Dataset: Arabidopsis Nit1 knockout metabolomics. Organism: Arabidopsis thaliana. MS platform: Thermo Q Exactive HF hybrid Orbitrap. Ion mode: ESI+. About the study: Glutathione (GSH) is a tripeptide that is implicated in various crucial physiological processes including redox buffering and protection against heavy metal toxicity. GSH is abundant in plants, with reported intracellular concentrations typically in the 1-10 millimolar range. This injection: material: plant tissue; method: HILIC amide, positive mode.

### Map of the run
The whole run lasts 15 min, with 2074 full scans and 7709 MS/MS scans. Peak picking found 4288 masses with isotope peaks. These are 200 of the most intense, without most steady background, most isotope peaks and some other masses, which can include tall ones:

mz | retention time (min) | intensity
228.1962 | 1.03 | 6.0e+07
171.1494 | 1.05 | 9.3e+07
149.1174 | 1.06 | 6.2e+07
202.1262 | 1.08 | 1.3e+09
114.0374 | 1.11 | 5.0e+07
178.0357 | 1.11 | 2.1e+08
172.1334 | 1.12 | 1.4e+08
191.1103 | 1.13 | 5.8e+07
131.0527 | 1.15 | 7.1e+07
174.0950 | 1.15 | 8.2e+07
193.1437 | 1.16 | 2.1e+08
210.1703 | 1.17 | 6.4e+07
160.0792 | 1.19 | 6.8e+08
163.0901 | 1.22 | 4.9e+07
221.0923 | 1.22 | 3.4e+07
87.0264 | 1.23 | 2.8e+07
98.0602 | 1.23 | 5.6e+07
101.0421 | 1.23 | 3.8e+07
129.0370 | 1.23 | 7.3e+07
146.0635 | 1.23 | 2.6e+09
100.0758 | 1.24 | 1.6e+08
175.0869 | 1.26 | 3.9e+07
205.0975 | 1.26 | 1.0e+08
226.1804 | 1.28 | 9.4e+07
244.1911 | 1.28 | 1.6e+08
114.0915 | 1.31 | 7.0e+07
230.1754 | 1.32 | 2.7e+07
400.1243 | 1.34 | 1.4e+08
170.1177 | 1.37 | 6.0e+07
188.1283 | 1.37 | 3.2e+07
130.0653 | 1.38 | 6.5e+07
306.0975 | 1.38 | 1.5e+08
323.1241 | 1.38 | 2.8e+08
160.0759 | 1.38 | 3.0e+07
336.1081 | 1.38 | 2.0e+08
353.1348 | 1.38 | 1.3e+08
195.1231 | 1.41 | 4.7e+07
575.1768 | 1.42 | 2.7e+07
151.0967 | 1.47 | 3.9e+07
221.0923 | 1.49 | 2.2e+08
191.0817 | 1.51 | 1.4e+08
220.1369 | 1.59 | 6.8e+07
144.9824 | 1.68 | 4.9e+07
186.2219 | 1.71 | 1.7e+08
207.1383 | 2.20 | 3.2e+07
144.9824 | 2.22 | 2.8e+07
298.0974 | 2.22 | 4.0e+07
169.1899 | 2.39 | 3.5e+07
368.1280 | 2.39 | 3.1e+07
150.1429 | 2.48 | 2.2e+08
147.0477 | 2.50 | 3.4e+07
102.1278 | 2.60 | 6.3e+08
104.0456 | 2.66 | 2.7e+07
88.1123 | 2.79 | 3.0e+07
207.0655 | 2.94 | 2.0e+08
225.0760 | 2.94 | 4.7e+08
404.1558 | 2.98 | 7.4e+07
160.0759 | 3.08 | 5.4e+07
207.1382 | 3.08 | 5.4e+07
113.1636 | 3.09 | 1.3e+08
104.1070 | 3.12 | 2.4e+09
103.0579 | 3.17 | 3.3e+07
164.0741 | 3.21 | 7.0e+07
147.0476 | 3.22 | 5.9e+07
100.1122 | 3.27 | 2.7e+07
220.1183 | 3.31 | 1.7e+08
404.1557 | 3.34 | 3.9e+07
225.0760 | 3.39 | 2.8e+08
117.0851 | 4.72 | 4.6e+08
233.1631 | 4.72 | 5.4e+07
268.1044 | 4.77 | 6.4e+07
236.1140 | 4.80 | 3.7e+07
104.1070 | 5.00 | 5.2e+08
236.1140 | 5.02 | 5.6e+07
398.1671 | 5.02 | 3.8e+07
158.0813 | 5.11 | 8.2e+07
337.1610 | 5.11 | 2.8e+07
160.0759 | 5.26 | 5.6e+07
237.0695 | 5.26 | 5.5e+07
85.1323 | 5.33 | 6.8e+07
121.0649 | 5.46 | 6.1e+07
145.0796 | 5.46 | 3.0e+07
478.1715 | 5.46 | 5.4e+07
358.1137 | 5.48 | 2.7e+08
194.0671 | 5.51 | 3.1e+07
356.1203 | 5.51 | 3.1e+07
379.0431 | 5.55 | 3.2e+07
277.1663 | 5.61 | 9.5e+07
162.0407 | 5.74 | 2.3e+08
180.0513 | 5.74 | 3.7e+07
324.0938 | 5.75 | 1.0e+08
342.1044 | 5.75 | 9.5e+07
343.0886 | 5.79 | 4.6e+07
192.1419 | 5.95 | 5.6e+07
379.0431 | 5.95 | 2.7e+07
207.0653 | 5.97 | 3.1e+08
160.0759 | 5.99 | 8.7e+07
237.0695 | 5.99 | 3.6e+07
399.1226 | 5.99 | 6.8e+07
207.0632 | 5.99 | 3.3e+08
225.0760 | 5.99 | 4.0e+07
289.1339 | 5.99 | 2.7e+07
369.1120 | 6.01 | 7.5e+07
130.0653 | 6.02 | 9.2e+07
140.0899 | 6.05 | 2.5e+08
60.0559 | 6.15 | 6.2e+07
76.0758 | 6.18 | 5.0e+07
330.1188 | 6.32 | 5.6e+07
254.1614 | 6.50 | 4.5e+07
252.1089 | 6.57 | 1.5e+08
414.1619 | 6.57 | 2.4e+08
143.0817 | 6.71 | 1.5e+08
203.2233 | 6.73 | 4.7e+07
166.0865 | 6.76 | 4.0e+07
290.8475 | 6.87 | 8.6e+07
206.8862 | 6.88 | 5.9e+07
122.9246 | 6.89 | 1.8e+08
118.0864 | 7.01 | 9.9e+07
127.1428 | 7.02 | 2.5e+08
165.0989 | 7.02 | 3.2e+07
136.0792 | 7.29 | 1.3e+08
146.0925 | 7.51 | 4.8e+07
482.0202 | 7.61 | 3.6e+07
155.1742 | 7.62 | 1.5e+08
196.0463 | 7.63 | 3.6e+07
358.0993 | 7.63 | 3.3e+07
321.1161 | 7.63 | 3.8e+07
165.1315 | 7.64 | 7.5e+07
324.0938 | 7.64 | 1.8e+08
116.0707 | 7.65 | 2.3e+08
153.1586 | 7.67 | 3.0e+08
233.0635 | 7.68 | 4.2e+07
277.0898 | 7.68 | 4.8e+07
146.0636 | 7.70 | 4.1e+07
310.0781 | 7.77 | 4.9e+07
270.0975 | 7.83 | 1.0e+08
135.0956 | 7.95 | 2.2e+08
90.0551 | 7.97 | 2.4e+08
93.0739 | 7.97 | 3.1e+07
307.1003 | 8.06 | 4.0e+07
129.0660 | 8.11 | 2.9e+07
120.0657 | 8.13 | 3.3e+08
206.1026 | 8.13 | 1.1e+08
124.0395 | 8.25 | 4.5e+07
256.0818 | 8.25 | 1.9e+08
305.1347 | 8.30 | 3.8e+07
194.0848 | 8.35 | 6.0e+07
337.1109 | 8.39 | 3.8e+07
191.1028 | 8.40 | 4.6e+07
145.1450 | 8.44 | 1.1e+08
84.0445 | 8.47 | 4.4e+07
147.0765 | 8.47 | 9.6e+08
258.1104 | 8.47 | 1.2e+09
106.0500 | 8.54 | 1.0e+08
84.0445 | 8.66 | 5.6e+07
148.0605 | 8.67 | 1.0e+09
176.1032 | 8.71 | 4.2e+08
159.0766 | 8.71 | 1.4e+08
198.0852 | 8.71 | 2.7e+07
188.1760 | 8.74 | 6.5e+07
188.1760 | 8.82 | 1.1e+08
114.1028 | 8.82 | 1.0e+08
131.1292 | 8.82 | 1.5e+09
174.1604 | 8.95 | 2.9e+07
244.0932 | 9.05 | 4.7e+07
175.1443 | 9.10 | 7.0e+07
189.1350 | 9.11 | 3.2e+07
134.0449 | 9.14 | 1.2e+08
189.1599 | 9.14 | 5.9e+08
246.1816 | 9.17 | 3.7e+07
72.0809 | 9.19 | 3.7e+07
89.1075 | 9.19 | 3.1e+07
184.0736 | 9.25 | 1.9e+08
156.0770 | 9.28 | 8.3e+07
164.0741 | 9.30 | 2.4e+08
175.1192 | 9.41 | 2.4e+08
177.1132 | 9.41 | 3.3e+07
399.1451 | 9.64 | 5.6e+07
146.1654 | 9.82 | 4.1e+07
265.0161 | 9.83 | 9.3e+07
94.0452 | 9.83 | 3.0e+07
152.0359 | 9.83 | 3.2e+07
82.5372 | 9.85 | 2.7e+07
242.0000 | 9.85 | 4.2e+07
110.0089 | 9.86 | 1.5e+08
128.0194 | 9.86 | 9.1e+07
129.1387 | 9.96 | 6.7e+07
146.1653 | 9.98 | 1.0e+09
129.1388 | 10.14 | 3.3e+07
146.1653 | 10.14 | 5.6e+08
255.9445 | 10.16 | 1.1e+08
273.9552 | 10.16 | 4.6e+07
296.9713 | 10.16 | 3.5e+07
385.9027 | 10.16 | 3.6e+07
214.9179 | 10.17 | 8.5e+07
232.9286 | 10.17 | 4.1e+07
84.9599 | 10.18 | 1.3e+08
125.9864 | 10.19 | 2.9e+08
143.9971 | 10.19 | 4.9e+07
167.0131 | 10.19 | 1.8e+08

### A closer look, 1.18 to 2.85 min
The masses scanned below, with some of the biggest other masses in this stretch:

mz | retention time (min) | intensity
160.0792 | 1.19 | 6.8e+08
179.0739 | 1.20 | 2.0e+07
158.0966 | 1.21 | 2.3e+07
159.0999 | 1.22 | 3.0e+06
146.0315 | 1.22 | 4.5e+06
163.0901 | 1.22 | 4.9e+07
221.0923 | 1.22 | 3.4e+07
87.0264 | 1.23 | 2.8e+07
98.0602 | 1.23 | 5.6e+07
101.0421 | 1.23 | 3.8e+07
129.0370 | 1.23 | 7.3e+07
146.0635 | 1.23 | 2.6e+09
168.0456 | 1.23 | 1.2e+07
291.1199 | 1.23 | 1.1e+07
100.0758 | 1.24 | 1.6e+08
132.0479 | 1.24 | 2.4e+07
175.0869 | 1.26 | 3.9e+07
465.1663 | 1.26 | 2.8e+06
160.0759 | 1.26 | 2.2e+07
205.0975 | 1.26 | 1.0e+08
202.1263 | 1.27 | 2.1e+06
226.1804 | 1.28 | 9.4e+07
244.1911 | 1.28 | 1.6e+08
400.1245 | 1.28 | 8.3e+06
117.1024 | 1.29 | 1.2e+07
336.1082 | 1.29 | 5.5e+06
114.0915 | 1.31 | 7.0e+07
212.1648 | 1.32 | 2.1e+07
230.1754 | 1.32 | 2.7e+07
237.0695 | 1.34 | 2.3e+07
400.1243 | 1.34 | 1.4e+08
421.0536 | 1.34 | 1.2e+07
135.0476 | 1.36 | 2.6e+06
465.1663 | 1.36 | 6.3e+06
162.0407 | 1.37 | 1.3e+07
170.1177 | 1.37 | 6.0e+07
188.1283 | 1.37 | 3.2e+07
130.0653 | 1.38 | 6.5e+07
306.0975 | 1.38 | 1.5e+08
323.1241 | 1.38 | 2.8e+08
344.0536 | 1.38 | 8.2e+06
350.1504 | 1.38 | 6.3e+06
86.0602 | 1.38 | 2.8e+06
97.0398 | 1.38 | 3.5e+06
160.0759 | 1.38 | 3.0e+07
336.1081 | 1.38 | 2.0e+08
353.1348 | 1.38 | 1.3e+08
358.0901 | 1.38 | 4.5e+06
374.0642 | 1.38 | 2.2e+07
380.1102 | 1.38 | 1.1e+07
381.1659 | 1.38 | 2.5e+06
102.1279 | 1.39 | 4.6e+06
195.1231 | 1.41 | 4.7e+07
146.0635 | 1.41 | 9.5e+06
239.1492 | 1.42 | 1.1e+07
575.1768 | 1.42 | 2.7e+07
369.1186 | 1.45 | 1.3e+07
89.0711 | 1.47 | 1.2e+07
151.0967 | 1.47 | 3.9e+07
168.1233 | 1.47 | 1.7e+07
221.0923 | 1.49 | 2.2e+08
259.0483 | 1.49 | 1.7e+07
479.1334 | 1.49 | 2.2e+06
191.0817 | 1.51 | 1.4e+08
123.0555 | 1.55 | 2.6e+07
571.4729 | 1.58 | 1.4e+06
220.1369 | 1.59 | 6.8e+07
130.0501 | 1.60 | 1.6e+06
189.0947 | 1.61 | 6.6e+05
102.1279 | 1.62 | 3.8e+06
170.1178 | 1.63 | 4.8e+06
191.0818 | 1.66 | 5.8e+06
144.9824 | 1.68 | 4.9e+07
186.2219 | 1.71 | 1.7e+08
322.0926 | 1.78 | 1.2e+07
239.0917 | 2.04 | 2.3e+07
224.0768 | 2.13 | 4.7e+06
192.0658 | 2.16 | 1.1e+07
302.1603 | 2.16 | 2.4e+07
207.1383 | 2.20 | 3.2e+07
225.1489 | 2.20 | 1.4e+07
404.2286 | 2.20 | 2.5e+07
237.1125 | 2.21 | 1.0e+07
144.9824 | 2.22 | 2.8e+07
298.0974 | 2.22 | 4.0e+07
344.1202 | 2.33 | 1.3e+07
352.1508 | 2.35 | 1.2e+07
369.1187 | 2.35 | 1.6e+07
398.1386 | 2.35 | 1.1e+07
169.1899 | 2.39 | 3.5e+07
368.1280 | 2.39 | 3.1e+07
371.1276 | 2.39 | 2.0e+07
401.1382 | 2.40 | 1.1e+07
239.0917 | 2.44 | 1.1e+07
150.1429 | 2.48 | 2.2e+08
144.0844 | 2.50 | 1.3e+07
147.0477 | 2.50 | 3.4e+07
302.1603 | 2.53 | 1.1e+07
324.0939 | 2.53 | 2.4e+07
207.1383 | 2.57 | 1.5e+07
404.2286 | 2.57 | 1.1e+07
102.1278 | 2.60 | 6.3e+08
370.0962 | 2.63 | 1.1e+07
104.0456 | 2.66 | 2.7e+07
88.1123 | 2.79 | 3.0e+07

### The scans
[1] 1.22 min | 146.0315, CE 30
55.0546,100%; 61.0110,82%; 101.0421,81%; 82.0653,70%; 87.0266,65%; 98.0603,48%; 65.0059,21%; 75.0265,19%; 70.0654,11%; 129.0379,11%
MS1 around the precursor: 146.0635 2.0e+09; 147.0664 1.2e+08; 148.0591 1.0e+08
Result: Formula: undetermined. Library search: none. The spectrum may be mixed.

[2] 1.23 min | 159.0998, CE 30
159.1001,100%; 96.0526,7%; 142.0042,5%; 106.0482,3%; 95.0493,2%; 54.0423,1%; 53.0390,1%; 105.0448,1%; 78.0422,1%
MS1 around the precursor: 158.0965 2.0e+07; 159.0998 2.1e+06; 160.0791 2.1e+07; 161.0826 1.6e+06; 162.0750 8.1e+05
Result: Formula: undetermined. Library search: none.

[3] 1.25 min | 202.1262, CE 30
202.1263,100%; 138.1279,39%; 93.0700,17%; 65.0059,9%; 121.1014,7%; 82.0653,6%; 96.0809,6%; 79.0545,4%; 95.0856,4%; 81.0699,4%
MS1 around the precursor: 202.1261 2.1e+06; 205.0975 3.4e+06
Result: [M+H]+, C10H19NOS, CS(=O)CCCCCCCCC#N, 9-methanesulfinylnonanenitrile [level 2].
Peak assignments:
  79.0545 C6H7+
  81.0699 C6H9+ (C4H11NOS lost)
  82.0653 C5H8N+ (C5H12OS lost)
  93.0700 C7H9+
  95.0856 C7H11+ (C3H9NOS lost)
  96.0809 C6H10N+ (C4H10OS lost)
  121.1014 C9H13+
  138.1279 C9H16N+ (CH4OS lost)
  202.1263 C10H20NOS+ (precursor)

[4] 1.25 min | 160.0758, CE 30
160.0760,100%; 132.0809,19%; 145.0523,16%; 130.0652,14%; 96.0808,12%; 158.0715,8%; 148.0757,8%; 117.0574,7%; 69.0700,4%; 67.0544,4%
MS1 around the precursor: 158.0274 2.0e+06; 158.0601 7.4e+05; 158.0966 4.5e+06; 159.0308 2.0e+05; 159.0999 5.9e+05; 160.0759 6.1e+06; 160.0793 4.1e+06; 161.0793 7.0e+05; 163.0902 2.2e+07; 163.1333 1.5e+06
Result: Ion formula C10H10NO+; adduct and structure open. Confidence 1.00.
Peak assignments:
  67.0544 C5H7+ (C5H3NO lost)
  117.0574 C8H7N+•
  130.0652 C9H8N+ (CH2O lost)
  132.0809 C9H10N+ (CO lost)
  145.0523 C9H7NO+•

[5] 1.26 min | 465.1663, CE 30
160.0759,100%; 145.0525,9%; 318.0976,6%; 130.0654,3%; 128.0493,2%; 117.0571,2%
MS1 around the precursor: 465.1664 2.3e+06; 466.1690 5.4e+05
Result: Ion formula probably C25H25N2O7+. Confidence 0.66.
Peak assignments:
  160.0759 C10H10NO+
  318.0976 C16H16NO6+ (C9H9NO lost)

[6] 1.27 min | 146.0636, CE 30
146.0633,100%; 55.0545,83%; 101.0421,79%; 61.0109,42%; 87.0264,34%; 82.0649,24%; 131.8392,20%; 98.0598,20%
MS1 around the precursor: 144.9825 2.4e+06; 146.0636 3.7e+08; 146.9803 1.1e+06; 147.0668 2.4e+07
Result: Ion formula C6H12NOS+; adduct and structure open. Confidence 1.00.
Peak assignments:
  55.0545 C4H7+ (C2H5NOS lost)
  61.0109 C2H5S+ (C4H7NO lost)
  82.0649 C5H8N+ (CH4OS lost)
  87.0264 C4H7S+ (C2H5NO lost)
  98.0598 C5H8NO+ (CH4S lost)
  101.0421 C5H9S+ (CH3NO lost)
  146.0633 C6H12NOS+ (precursor)

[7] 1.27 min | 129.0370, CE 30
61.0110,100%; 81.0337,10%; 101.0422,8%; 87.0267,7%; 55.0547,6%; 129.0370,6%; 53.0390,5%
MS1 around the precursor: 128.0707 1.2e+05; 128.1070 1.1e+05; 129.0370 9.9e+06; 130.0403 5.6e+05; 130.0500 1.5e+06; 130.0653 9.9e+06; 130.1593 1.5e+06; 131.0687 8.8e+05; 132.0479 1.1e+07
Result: Ion formula C6H9OS+; adduct and structure open. Confidence 0.99.
Peak assignments:
  53.0390 C4H5+ (C2H4OS lost)
  55.0547 C4H7+ (C2H2OS lost)
  61.0110 C2H5S+ (C4H4O lost)
  81.0337 C5H5O+ (CH4S lost)
  87.0267 C4H7S+ (C2H2O lost)
  101.0422 C5H9S+ (CO lost)
  129.0370 C6H9OS+ (precursor)

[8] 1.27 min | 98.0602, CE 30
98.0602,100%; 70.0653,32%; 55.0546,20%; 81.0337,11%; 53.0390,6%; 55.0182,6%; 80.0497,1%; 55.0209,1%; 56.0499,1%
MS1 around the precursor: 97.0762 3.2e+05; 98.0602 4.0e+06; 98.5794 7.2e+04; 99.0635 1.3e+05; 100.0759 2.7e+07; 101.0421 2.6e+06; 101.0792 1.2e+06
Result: Appears at about the same time as scan 6, whose fragments include this mass, so it may be a piece broken off in the ion source. From this scan alone: Ion formula C5H8NO+; adduct and structure open. Possibly formed in the source. Confidence 1.00.
Peak assignments:
  53.0390 C4H5+ (CH3NO lost)
  55.0182 C3H3O+ (C2H5N lost)
  55.0546 C4H7+ (HNCO lost)
  70.0653 C4H8N+ (CO lost)
  80.0497 C5H6N+ (H2O lost)
  81.0337 C5H5O+ (NH3 lost)
  98.0602 C5H8NO+ (precursor)

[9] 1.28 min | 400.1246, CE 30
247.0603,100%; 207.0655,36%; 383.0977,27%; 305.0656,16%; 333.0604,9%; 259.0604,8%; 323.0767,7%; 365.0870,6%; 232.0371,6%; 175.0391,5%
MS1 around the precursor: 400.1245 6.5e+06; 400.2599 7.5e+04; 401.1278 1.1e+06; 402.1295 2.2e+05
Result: C17H22NO10+; most likely C17H18O10 as [M+NH4]+. No structure assigned. Confidence 0.93.
Peak assignments:
  175.0391 C10H7O3+
  207.0655 C11H11O4+ (C6H11NO6 lost)
  247.0603 C13H11O5+ (C4H11NO5 lost)
  259.0604 C14H11O5+
  305.0656 C15H13O7+
  323.0767 C15H15O8+ (C2H7NO2 lost)
  333.0604 C16H13O8+
  365.0870 C17H17O9+ (H2O + NH3 lost)
  383.0977 C17H19O10+ (NH3 lost)

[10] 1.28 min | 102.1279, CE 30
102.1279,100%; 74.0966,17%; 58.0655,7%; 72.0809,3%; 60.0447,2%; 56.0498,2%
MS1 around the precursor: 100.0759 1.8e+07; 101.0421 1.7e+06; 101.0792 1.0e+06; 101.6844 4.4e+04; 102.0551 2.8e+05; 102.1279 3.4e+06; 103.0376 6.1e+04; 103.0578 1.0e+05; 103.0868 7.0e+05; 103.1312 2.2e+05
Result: C6H16N+; most likely C6H15N as [M+H]+. No structure assigned. Confidence 0.92.
Peak assignments:
  58.0655 C3H8N+ (C3H8 lost)
  72.0809 C4H10N+ (C2H6 lost)
  74.0966 C4H12N+ (C2H4 lost)
  102.1279 C6H16N+ (precursor)
Chance of each structure for C6H15N [M+H]+:
  45% Triethylamine, CCN(CC)CC
  55% not listed

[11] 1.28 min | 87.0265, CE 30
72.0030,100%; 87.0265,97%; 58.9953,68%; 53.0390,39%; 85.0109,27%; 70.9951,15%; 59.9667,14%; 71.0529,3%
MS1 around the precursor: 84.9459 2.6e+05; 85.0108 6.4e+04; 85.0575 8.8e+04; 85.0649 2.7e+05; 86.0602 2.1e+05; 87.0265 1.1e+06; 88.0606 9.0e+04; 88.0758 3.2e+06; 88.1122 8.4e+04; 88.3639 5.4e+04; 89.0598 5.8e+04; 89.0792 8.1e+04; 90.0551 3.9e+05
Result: Elutes with scan 6, whose fragments include this mass, so it may be a piece broken off in the ion source. Going by this scan only: Ion formula C4H7S+; adduct and structure open. Possibly formed in the source. Confidence 0.99.
Peak assignments:
  53.0390 C4H5+ (H2S lost)
  58.9953 C2H3S+ (C2H4 lost)
  70.9951 C3H3S+ (CH4 lost)
  87.0265 C4H7S+ (precursor)

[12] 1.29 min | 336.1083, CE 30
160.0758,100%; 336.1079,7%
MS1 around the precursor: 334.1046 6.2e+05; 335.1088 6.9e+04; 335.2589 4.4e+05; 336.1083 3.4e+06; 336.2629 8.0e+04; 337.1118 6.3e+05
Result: Ion formula C16H18NO7+; adduct and structure open. Confidence 0.98.
Peak assignments:
  160.0758 C10H10NO+ (C6H8O6 lost)
  336.1079 C16H18NO7+ (precursor)

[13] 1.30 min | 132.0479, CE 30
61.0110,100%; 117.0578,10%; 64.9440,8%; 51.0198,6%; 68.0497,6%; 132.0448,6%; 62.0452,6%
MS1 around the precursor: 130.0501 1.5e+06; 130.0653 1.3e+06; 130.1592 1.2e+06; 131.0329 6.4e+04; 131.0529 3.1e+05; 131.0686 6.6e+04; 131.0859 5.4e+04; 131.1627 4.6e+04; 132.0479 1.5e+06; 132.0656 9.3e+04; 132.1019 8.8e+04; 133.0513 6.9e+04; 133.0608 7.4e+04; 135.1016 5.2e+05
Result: Ion formula C5H10NOS+; adduct and structure open. Confidence 1.00.
Peak assignments:
  61.0110 C2H5S+ (C3H5NO lost)
  68.0497 C4H6N+ (CH4OS lost)

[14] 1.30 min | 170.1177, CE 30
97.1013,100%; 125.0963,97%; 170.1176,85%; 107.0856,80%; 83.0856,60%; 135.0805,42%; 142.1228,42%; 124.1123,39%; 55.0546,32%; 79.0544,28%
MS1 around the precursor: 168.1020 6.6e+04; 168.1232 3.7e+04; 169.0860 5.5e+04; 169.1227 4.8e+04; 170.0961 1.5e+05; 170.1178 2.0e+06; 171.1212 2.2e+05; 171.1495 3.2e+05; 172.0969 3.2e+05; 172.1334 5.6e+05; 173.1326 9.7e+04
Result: Ion formula C9H16NO2+; adduct and structure open. Confidence 1.00.
Peak assignments:
  55.0546 C4H7+ (C5H9NO2 lost)
  79.0544 C6H7+ (C3H9NO2 lost)
  83.0856 C6H11+ (C3H5NO2 lost)
  97.1013 C7H13+ (C2H3NO2 lost)
  107.0856 C8H11+ (CH5NO2 lost)
  124.1123 C8H14N+ (CH2O2 lost)
  125.0963 C8H13O+ (CH3NO lost)
  135.0805 C9H11O+ (H2O + NH3 lost)
  142.1228 C8H16NO+ (CO lost)
  170.1176 C9H16NO2+ (precursor)

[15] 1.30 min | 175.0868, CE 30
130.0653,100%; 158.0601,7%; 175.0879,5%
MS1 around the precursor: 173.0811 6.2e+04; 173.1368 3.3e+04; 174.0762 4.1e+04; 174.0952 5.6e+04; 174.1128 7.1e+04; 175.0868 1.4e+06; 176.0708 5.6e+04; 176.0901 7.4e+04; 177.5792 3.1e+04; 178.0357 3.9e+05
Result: C10H11N2O+; most likely C10H10N2O as [M+H]+. No structure assigned. Confidence 0.99.
Peak assignments:
  130.0653 C9H8N+ (CH3NO lost)
  158.0601 C10H8NO+ (NH3 lost)
  175.0879 C10H11N2O+ (precursor)

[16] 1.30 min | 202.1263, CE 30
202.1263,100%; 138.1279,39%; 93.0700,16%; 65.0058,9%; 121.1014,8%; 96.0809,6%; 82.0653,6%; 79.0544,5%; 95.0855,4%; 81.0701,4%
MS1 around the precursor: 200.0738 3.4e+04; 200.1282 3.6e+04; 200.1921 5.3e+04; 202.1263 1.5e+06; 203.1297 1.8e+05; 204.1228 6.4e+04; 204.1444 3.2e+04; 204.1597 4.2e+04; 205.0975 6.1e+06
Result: Level 2: 9-methanesulfinylnonanenitrile | C10H19NOS | [M+H]+ | CS(=O)CCCCCCCCC#N.
Peak assignments:
  79.0544 C6H7+
  81.0701 C6H9+ (C4H11NOS lost)
  82.0653 C5H8N+ (C5H12OS lost)
  93.0700 C7H9+
  95.0855 C7H11+ (C3H9NOS lost)
  96.0809 C6H10N+ (C4H10OS lost)
  121.1014 C9H13+
  138.1279 C9H16N+ (CH4OS lost)
  202.1263 C10H20NOS+ (precursor)

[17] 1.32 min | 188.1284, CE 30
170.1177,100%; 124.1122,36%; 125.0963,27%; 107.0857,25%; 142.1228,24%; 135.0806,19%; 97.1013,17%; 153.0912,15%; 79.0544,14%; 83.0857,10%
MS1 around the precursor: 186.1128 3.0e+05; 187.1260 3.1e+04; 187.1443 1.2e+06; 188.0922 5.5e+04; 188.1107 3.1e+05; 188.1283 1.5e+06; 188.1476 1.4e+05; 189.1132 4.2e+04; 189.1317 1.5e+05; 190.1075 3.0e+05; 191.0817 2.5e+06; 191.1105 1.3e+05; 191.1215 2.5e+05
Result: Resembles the [M+H]+ spectrum of Azelaic acid (O=C(O)CCCCCCCC(=O)O, m/z 189.1121); the precursor differs by +HN -O. Formula C9H17NO3, [M+H]+. The link is tentative.
Peak assignments:
  79.0544 C6H7+
  83.0857 C6H11+ (C3H7NO3 lost)
  97.1013 C7H13+ (C2H5NO3 lost)
  107.0857 C8H11+
  124.1122 C8H14N+ (CH2O2 + H2O lost)
  125.0963 C8H13O+ (CH5NO2 lost)
  135.0806 C9H11O+ (2 H2O + NH3 lost)
  142.1228 C8H16NO+ (CH2O2 lost)
  153.0912 C9H13O2+ (H2O + NH3 lost)
  170.1177 C9H16NO2+ (H2O lost)

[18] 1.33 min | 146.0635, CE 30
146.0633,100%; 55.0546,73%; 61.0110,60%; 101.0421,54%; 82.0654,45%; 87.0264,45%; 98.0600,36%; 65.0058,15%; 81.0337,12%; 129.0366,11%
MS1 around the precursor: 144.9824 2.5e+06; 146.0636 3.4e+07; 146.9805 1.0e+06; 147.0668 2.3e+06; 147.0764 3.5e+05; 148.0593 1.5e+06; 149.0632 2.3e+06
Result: Ion formula C6H12NOS+; adduct and structure open. Confidence 1.00.
Peak assignments:
  55.0546 C4H7+ (C2H5NOS lost)
  61.0110 C2H5S+ (C4H7NO lost)
  65.0058 CH5OS+ (C5H7N lost)
  81.0337 C5H5O+
  82.0654 C5H8N+ (CH4OS lost)
  87.0264 C4H7S+ (C2H5NO lost)
  98.0600 C5H8NO+ (CH4S lost)
  101.0421 C5H9S+ (CH3NO lost)
  129.0366 C6H9OS+ (NH3 lost)
  146.0633 C6H12NOS+ (precursor)

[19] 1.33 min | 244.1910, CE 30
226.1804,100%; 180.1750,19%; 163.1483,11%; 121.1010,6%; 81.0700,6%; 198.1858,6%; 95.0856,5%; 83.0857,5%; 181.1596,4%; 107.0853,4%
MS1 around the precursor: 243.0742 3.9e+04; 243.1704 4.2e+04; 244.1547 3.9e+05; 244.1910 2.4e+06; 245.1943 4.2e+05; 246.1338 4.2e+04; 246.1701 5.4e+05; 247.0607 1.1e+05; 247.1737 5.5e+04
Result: C13H26NO3+; most likely C13H25NO3 as [M+H]+. No structure assigned. Confidence 0.98.
Peak assignments:
  81.0700 C6H9+ (C7H17NO3 lost)
  83.0857 C6H11+ (C7H15NO3 lost)
  95.0856 C7H11+ (C6H15NO3 lost)
  121.1010 C9H13+
  163.1483 C12H19+
  180.1750 C12H22N+ (CH2O2 + H2O lost)
  181.1596 C12H21O+ (CH5NO2 lost)
  198.1858 C12H24NO+ (CH2O2 lost)
  226.1804 C13H24NO2+ (H2O lost)
Chance of each structure for C13H25NO3 [M+H]+:
  21% 13-amino-13-oxotridecanoic acid, NC(=O)CCCCCCCCCCCC(=O)O (in silico)
  79% not listed

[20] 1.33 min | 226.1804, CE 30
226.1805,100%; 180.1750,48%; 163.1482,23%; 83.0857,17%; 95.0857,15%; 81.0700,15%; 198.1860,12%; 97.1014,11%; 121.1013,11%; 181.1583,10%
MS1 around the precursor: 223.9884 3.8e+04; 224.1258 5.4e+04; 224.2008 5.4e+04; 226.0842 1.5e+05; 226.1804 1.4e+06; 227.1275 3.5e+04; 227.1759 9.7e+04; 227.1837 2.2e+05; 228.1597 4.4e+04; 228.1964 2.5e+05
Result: Elutes with scan 19, and the two masses fit one molecule, C13H25NO3, as [M+H]+ there and [M+H-H2O]+ here. The ion is then C13H24NO2+.
Peak assignments:
  81.0700 C6H9+ (C7H15NO2 lost)
  83.0857 C6H11+ (C7H13NO2 lost)
  95.0857 C7H11+ (C6H13NO2 lost)
  97.1014 C7H13+ (C6H11NO2 lost)
  121.1013 C9H13+ (C4H11NO2 lost)
  163.1482 C12H19+ (CH5NO2 lost)
  180.1750 C12H22N+ (CH2O2 lost)
  181.1583 C12H21O+ (CH3NO lost)
  226.1805 C13H24NO2+ (precursor)

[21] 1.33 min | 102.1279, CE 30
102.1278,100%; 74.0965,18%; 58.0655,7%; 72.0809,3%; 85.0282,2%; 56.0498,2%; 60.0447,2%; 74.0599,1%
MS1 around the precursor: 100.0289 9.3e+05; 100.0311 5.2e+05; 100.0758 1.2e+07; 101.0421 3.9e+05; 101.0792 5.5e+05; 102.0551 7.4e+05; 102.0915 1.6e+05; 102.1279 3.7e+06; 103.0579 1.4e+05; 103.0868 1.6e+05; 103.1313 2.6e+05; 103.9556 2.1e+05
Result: C6H16N+; most likely C6H15N as [M+H]+. No structure assigned. Confidence 0.91.
Peak assignments:
  58.0655 C3H8N+ (C3H8 lost)
  72.0809 C4H10N+ (C2H6 lost)
  74.0965 C4H12N+ (C2H4 lost)
  102.1278 C6H16N+ (precursor)
Chance of each structure for C6H15N [M+H]+:
  23% Triethylamine, CCN(CC)CC
  77% not listed

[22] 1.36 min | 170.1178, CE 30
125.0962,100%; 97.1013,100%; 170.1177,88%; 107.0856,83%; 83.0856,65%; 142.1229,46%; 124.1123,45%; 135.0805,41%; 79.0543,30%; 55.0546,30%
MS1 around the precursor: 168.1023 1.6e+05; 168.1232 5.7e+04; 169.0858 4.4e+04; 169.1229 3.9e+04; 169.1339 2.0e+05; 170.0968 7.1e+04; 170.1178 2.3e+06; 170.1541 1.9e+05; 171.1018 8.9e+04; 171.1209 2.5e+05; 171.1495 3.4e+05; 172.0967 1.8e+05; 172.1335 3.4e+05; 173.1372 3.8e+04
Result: Comes out with scan 17, and the two masses fit one molecule, C9H17NO3, as [M+H]+ there and [M+H-H2O]+ here. The ion is then C9H16NO2+.
Peak assignments:
  55.0546 C4H7+ (C5H9NO2 lost)
  79.0543 C6H7+ (C3H9NO2 lost)
  83.0856 C6H11+ (C3H5NO2 lost)
  97.1013 C7H13+ (C2H3NO2 lost)
  107.0856 C8H11+ (CH5NO2 lost)
  124.1123 C8H14N+ (CH2O2 lost)
  125.0962 C8H13O+ (CH3NO lost)
  135.0805 C9H11O+ (H2O + NH3 lost)
  142.1229 C8H16NO+ (CO lost)
  170.1177 C9H16NO2+ (precursor)

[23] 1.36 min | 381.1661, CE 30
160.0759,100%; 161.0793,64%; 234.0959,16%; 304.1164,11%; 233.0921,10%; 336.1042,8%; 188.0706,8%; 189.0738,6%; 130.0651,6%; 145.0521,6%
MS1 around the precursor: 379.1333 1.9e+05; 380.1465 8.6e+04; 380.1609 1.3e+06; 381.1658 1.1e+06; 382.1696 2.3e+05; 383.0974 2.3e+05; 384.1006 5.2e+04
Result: Ion formula probably C18H25N2O7+. Confidence 0.63.
Peak assignments:
  130.0651 C9H8N+
  160.0759 C10H10NO+
  188.0706 C11H10NO2+ (C7H15NO5 lost)
  233.0921 C12H13N2O3+ (C6H12O4 lost)

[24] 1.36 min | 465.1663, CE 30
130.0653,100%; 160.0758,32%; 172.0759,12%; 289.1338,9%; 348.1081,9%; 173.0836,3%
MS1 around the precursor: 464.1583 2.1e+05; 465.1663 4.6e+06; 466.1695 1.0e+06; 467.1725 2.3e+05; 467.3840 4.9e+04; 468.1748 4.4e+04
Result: Ion formula probably C25H25N2O7+. Confidence 0.66.
Peak assignments:
  130.0653 C9H8N+
  160.0758 C10H10NO+
  172.0759 C11H10NO+
  289.1338 C19H17N2O+ (C6H8O6 lost)
  348.1081 C17H18NO7+ (C8H7N lost)

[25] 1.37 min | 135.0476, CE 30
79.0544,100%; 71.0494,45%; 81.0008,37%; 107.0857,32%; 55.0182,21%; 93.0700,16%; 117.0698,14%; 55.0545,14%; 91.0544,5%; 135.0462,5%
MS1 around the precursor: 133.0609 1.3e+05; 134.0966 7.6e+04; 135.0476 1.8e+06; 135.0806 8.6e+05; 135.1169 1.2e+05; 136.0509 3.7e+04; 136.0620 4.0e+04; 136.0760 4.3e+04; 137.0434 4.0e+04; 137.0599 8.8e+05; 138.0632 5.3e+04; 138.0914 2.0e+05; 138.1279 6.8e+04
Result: Ion formula C5H11O2S+; adduct and structure open. A better scan would help confirm this.

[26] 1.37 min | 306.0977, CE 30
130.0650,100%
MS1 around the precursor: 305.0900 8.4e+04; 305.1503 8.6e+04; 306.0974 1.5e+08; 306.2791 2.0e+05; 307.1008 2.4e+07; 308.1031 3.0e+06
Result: Ion formula C15H16NO6+; adduct and structure open. This ion alone may not settle the call. Confidence 0.95.
Peak assignments:
  130.0650 C9H8N+ (C6H8O6 lost)

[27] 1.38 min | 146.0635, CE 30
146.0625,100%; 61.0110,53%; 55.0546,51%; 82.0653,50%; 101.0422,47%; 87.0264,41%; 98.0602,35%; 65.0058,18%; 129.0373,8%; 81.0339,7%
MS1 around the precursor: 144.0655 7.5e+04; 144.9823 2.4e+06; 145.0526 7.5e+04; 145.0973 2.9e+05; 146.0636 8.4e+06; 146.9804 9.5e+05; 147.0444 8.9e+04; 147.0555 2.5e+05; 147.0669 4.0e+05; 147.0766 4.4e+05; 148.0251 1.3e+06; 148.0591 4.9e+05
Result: Ion formula C6H12NOS+; adduct and structure open. Confidence 1.00.
Peak assignments:
  55.0546 C4H7+ (C2H5NOS lost)
  61.0110 C2H5S+ (C4H7NO lost)
  65.0058 CH5OS+ (C5H7N lost)
  81.0339 C5H5O+
  82.0653 C5H8N+ (CH4OS lost)
  87.0264 C4H7S+ (C2H5NO lost)
  98.0602 C5H8NO+ (CH4S lost)
  101.0422 C5H9S+ (CH3NO lost)
  129.0373 C6H9OS+ (NH3 lost)
  146.0625 C6H12NOS+ (precursor)

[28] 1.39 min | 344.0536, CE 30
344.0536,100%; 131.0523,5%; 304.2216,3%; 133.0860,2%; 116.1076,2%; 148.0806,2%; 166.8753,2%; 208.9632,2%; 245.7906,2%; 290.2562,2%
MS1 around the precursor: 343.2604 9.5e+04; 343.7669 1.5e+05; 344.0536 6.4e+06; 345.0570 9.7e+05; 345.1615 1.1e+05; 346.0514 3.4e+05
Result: Appears at about the same time as scan 26, and together they fit one molecule, C15H15NO6, as [M+H]+ there and [M+K]+ here. The ion is then C15H15KNO6+.

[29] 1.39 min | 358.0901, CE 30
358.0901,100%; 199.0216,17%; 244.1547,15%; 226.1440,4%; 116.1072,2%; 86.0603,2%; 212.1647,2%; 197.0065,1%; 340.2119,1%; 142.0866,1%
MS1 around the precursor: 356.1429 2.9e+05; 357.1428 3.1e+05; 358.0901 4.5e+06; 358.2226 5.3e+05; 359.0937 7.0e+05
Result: Ion formula C16H17NNaO7+; adduct and structure open. This ion alone may not settle the call.

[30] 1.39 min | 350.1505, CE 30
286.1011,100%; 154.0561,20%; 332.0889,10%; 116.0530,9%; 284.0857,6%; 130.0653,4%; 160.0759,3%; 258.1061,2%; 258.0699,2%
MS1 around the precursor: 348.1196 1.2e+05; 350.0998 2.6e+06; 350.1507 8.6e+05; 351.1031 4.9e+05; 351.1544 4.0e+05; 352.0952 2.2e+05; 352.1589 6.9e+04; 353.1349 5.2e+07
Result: Ion formula probably C20H20N3O3+. The spectrum may be mixed.

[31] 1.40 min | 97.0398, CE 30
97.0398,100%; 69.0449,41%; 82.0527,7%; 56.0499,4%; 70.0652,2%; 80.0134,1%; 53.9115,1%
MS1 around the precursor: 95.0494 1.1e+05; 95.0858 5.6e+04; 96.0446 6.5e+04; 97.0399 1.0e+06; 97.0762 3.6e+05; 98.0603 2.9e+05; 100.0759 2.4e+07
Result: C4H5N2O+; most likely C4H4N2O as [M+H]+. No structure assigned. A better scan would help confirm this. Confidence 0.86.
Peak assignments:
  69.0449 C3H5N2+ (CO lost)
  97.0398 C4H5N2O+ (precursor)
Chance of each structure for C4H4N2O [M+H]+:
  12% 1H-imidazole-5-carbaldehyde, O=Cc1cnc[nH]1
  88% not listed

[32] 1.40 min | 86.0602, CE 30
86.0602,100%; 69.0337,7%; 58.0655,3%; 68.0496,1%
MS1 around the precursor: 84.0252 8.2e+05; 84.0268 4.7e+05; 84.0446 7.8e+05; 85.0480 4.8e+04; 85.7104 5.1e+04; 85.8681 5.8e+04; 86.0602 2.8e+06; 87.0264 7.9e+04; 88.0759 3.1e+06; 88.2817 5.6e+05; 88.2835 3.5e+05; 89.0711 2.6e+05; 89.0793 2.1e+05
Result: Tentatively 2-Pyrrolidinone, OC1=NCCC1 (C4H7NO, [M+H]+). A better scan would help confirm this. Confidence 0.62.
Peak assignments:
  58.0655 C3H8N+ (CO lost)
  68.0496 C4H6N+ (H2O lost)
  69.0337 C4H5O+ (NH3 lost)
  86.0602 C4H8NO+ (precursor)
Chance of each structure:
  62% 2-Pyrrolidinone, OC1=NCCC1 as [M+H]+
  5% gamma-Aminobutyric acid, NCCCC(=O)O as [M+H-H2O]+
  33% not listed

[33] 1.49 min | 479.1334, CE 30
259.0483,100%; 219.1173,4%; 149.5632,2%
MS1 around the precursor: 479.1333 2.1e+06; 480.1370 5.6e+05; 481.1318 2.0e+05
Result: Ion formula C22H24KN4O6+; adduct and structure open. This ion alone may not settle the call. Confidence 0.95.
Peak assignments:
  259.0483 C11H12KN2O3+

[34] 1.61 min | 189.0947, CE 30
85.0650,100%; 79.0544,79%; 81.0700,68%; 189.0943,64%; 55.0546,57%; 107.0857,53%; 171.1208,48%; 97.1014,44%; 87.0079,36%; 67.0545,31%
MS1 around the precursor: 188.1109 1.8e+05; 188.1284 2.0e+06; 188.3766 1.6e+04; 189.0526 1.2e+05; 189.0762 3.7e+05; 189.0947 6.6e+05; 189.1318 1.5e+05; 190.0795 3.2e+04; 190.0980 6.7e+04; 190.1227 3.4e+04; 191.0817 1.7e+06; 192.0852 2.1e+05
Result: Ion formula probably C9H17O2S+. Confidence 0.58.
Peak assignments:
  55.0546 C4H7+ (C5H10O2S lost)
  67.0545 C5H7+ (C4H10O2S lost)
  79.0544 C6H7+
  81.0700 C6H9+ (C3H8O2S lost)
  85.0650 C5H9O+ (C4H8OS lost)
  97.1014 C7H13+ (C2H4O2S lost)
  107.0857 C8H11+
  189.0943 C9H17O2S+ (precursor)

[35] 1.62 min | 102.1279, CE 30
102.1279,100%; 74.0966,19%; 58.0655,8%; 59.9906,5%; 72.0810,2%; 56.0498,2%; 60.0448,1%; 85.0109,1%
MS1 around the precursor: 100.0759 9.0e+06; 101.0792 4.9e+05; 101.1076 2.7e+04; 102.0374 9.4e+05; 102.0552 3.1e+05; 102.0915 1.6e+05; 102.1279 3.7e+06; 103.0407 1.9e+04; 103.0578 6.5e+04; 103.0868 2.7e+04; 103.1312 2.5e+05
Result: C6H16N+; most likely C6H15N as [M+H]+. No structure assigned. Confidence 0.90.
Peak assignments:
  58.0655 C3H8N+ (C3H8 lost)
  72.0810 C4H10N+ (C2H6 lost)
  74.0966 C4H12N+ (C2H4 lost)
  102.1279 C6H16N+ (precursor)
Chance of each structure for C6H15N [M+H]+:
  44% Triethylamine, CCN(CC)CC
  56% not listed

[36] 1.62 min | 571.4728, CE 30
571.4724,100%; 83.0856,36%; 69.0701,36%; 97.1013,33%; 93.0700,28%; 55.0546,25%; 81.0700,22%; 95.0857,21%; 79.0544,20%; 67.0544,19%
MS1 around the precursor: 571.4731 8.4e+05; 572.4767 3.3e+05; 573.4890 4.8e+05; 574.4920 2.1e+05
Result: Ion formula C37H63O4+; adduct and structure open. Confidence 0.99.
Peak assignments:
  55.0546 C4H7+
  67.0544 C5H7+
  69.0701 C5H9+
  79.0544 C6H7+
  81.0700 C6H9+
  83.0856 C6H11+
  93.0700 C7H9+
  95.0857 C7H11+
  97.1013 C7H13+
  571.4724 C37H63O4+ (precursor)

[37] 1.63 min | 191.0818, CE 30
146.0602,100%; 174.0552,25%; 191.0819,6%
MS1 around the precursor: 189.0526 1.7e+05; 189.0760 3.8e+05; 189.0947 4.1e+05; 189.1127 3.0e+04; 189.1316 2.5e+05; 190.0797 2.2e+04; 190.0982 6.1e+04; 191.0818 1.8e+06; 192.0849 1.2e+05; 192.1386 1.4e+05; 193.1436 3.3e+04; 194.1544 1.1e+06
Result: Ion formula C10H11N2O2+; adduct and structure open. Confidence 1.00.
Peak assignments:
  146.0602 C9H8NO+ (CH3NO lost)
  174.0552 C10H8NO2+ (NH3 lost)
  191.0819 C10H11N2O2+ (precursor)

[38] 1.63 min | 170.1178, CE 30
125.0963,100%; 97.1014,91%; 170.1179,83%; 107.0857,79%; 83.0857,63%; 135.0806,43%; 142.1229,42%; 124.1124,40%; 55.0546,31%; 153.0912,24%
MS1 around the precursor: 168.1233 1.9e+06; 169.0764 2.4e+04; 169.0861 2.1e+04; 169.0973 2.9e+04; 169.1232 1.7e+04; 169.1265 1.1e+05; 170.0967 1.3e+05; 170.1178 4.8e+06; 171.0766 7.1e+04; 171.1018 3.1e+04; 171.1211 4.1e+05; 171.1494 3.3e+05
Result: Ion formula C9H16NO2+; adduct and structure open. Confidence 1.00.
Peak assignments:
  55.0546 C4H7+ (C5H9NO2 lost)
  83.0857 C6H11+ (C3H5NO2 lost)
  97.1014 C7H13+ (C2H3NO2 lost)
  107.0857 C8H11+ (CH5NO2 lost)
  124.1124 C8H14N+ (CH2O2 lost)
  125.0963 C8H13O+ (CH3NO lost)
  135.0806 C9H11O+ (H2O + NH3 lost)
  142.1229 C8H16NO+ (CO lost)
  153.0912 C9H13O2+ (NH3 lost)
  170.1179 C9H16NO2+ (precursor)

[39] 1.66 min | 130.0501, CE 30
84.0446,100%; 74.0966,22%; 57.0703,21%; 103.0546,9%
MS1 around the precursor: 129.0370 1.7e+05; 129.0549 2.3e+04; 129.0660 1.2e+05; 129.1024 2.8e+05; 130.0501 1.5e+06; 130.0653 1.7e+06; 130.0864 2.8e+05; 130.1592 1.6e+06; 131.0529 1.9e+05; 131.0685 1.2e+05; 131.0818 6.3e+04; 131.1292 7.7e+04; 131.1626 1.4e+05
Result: Ion formula C5H8NO3+; adduct and structure open. Confidence 1.00. The spectrum may be mixed.
Peak assignments:
  84.0446 C4H6NO+ (CH2O2 lost)

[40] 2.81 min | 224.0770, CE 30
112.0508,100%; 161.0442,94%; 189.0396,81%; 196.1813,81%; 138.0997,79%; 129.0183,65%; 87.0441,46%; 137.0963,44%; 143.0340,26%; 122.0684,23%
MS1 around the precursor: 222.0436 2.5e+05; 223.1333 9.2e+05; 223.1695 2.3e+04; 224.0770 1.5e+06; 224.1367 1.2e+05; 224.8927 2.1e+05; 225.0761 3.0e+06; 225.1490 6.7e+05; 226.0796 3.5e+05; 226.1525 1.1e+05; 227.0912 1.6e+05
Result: Ion formula C7H14NO7+; adduct and structure open. A better scan would help confirm this.

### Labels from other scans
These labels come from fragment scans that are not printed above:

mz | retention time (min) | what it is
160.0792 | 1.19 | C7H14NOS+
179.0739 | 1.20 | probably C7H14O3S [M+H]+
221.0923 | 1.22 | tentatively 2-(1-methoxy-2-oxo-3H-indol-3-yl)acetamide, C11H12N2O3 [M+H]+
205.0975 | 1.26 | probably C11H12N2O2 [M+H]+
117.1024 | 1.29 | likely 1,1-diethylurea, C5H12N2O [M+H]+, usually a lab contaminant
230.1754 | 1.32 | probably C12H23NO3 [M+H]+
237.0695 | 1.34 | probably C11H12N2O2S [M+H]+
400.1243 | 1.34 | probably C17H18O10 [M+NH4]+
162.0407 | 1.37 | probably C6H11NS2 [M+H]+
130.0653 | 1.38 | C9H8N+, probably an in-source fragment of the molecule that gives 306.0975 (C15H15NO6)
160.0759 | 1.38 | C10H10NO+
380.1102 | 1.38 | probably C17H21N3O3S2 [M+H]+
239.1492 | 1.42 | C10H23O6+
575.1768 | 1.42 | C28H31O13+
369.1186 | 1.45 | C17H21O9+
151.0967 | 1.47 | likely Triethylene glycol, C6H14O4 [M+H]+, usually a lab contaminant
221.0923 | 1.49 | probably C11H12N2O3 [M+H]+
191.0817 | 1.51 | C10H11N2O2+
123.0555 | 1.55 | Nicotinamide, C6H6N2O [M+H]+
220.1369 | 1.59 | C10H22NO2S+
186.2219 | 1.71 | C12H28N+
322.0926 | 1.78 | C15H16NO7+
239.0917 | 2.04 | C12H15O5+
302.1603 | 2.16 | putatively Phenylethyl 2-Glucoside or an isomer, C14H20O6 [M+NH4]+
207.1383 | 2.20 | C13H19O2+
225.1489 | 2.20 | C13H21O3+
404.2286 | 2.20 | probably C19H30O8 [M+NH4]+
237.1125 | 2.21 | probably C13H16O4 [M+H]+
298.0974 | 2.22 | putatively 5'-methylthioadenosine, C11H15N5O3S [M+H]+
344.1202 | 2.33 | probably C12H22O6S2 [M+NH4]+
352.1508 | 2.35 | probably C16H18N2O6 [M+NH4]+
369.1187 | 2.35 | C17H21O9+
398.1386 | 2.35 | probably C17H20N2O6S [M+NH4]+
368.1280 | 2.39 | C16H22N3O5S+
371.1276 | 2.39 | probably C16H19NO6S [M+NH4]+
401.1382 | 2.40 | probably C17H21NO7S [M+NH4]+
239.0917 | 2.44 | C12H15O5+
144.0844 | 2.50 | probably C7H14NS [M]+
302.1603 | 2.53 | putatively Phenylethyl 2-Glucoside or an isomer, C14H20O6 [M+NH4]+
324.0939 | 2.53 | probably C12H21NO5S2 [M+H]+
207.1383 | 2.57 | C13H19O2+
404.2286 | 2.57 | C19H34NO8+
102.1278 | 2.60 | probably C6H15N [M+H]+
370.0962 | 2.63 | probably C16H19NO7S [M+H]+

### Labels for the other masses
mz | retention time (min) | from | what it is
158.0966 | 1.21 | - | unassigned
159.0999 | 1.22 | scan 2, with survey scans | probably an isotope peak of 158.0966
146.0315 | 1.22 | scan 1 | unassigned
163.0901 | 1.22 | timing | probably [M+NH4]+ of the molecule that gives 146.0635 (C6H11NOS)
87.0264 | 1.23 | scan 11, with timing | C4H7S+, probably an in-source fragment of the molecule that gives 146.0635 (C6H11NOS)
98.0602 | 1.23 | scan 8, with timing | C5H8NO+, probably an in-source fragment of the molecule that gives 146.0635 (C6H11NOS)
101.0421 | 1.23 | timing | probably an in-source fragment of the molecule that gives 146.0635 (C6H11NOS)
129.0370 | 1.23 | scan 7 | C6H9OS+
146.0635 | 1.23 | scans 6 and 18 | C6H12NOS+, which with 168.0456, 163.0901, 291.1199, 87.0264, 98.0602 and 101.0421 fits [M+H]+ of C6H11NOS
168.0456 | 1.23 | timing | probably [M+Na]+ of the molecule that gives 146.0635 (C6H11NOS)
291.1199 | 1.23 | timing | probably [2M+H]+ of the molecule that gives 146.0635 (C6H11NOS)
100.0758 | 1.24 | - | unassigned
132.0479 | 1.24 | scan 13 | C5H10NOS+
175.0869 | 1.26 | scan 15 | probably C10H10N2O [M+H]+
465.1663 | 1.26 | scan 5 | tentatively C25H25N2O7+
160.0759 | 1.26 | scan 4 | C10H10NO+
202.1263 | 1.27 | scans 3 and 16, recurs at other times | putatively 9-methanesulfinylnonanenitrile, C10H19NOS [M+H]+ (perhaps background, or a peak's tail)
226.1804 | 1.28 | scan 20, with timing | probably [M+H-H2O]+ of the molecule that gives 244.1911 (C13H25NO3)
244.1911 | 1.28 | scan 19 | probably C13H25NO3 [M+H]+
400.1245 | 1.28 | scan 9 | probably C17H18O10 [M+NH4]+
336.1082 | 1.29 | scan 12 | C16H18NO7+
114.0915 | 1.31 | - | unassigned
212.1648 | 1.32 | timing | probably [M+H-H2O]+ of the molecule that gives 230.1754 (C12H23NO3)
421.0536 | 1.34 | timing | probably [M+K]+ of the molecule that gives 400.1243 (C17H18O10)
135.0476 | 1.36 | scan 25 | probably C5H11O2S+
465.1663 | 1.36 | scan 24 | tentatively C25H25N2O7+
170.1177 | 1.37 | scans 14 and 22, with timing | probably [M+H-H2O]+ of the molecule that gives 188.1283 (C9H17NO3)
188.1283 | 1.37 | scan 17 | probably C9H17NO3 [M+H]+
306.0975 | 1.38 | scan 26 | probably C15H16NO6+, which with 323.1241, 344.0536 and 130.0653 fits [M+H]+ of C15H15NO6
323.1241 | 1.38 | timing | probably [M+NH4]+ of the molecule that gives 306.0975 (C15H15NO6)
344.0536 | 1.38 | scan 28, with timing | probably [M+K]+ of the molecule that gives 306.0975 (C15H15NO6)
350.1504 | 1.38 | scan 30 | tentatively C20H20N3O3+ (the spectrum may be mixed)
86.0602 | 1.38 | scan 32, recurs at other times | tentatively 2-Pyrrolidinone, C4H7NO [M+H]+ (perhaps background, or a peak's tail)
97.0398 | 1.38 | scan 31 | probably C4H4N2O [M+H]+
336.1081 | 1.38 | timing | probably [M+H]+ of the molecule that gives 358.0901 (C16H17NO7)
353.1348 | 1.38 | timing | probably [M+NH4]+ of the molecule that gives 358.0901 (C16H17NO7)
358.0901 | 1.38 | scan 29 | probably C16H17NNaO7+, which with 336.1081, 353.1348 and 374.0642 fits [M+Na]+ of C16H17NO7
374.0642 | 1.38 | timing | probably [M+K]+ of the molecule that gives 358.0901 (C16H17NO7)
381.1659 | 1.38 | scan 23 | tentatively C18H25N2O7+
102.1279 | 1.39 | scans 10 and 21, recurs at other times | probably C6H15N [M+H]+ (perhaps background, or a peak's tail)
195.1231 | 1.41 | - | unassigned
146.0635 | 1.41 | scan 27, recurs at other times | C6H12NOS+ (perhaps background, or a peak's tail)
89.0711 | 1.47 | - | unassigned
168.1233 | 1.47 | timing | probably [M+NH4]+ of the molecule that gives 151.0967 (likely Triethylene glycol), usually a lab contaminant
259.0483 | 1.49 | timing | probably [M+K]+ of the molecule that gives 221.0923 (C11H12N2O3)
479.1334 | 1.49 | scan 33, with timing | probably [2M+K]+ of the molecule that gives 221.0923 (C11H12N2O3)
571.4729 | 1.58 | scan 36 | C37H63O4+
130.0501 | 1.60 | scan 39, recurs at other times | C5H8NO3+ (the spectrum may be mixed) (perhaps background, or a peak's tail)
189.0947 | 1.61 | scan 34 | tentatively C9H17O2S+
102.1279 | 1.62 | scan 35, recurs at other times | probably C6H15N [M+H]+ (perhaps background, or a peak's tail)
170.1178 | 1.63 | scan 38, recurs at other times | C9H16NO2+ (perhaps background, or a peak's tail)
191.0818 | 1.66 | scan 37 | C10H11N2O2+
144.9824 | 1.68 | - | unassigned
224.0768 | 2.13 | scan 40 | probably C7H14NO7+
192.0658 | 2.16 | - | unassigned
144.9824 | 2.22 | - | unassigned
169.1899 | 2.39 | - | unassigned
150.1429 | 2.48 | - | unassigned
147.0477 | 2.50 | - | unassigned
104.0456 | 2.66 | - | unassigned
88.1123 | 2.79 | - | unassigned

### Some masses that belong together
- At 1.23 min, 7 masses probably come from one molecule, C6H11NOS: 146.0635 [M+H]+, 168.0456 [M+Na]+, 163.0901 [M+NH4]+, 291.1199 [2M+H]+, 87.0264 fragment, 98.0602 fragment and 101.0421 fragment.
- At 1.28 min, 2 masses probably come from one molecule, C13H25NO3: 244.1911 [M+H]+ and 226.1804 [M+H-H2O]+.
- At 1.32 min, 2 masses probably come from one molecule, C12H23NO3: 230.1754 [M+H]+ and 212.1648 [M+H-H2O]+.
- At 1.34 min, 2 masses probably come from one molecule, C17H18O10: 400.1243 [M+NH4]+ and 421.0536 [M+K]+.
- At 1.37 min, 2 masses probably come from one molecule, C9H17NO3: 188.1283 [M+H]+ and 170.1177 [M+H-H2O]+.
- At 1.38 min, 4 masses probably come from one molecule, C15H15NO6: 306.0975 [M+H]+, 323.1241 [M+NH4]+, 344.0536 [M+K]+ and 130.0653 fragment.
- At 1.38 min, 4 masses probably come from one molecule, C16H17NO7: 358.0901 [M+Na]+, 336.1081 [M+H]+, 353.1348 [M+NH4]+ and 374.0642 [M+K]+.
- At 1.47 min, 2 masses probably come from one molecule, likely Triethylene glycol (C6H14O4), usually a lab contaminant: 151.0967 [M+H]+ and 168.1233 [M+NH4]+.
- At 1.49 min, 3 masses probably come from one molecule, C11H12N2O3: 221.0923 [M+H]+, 259.0483 [M+K]+ and 479.1334 [2M+K]+.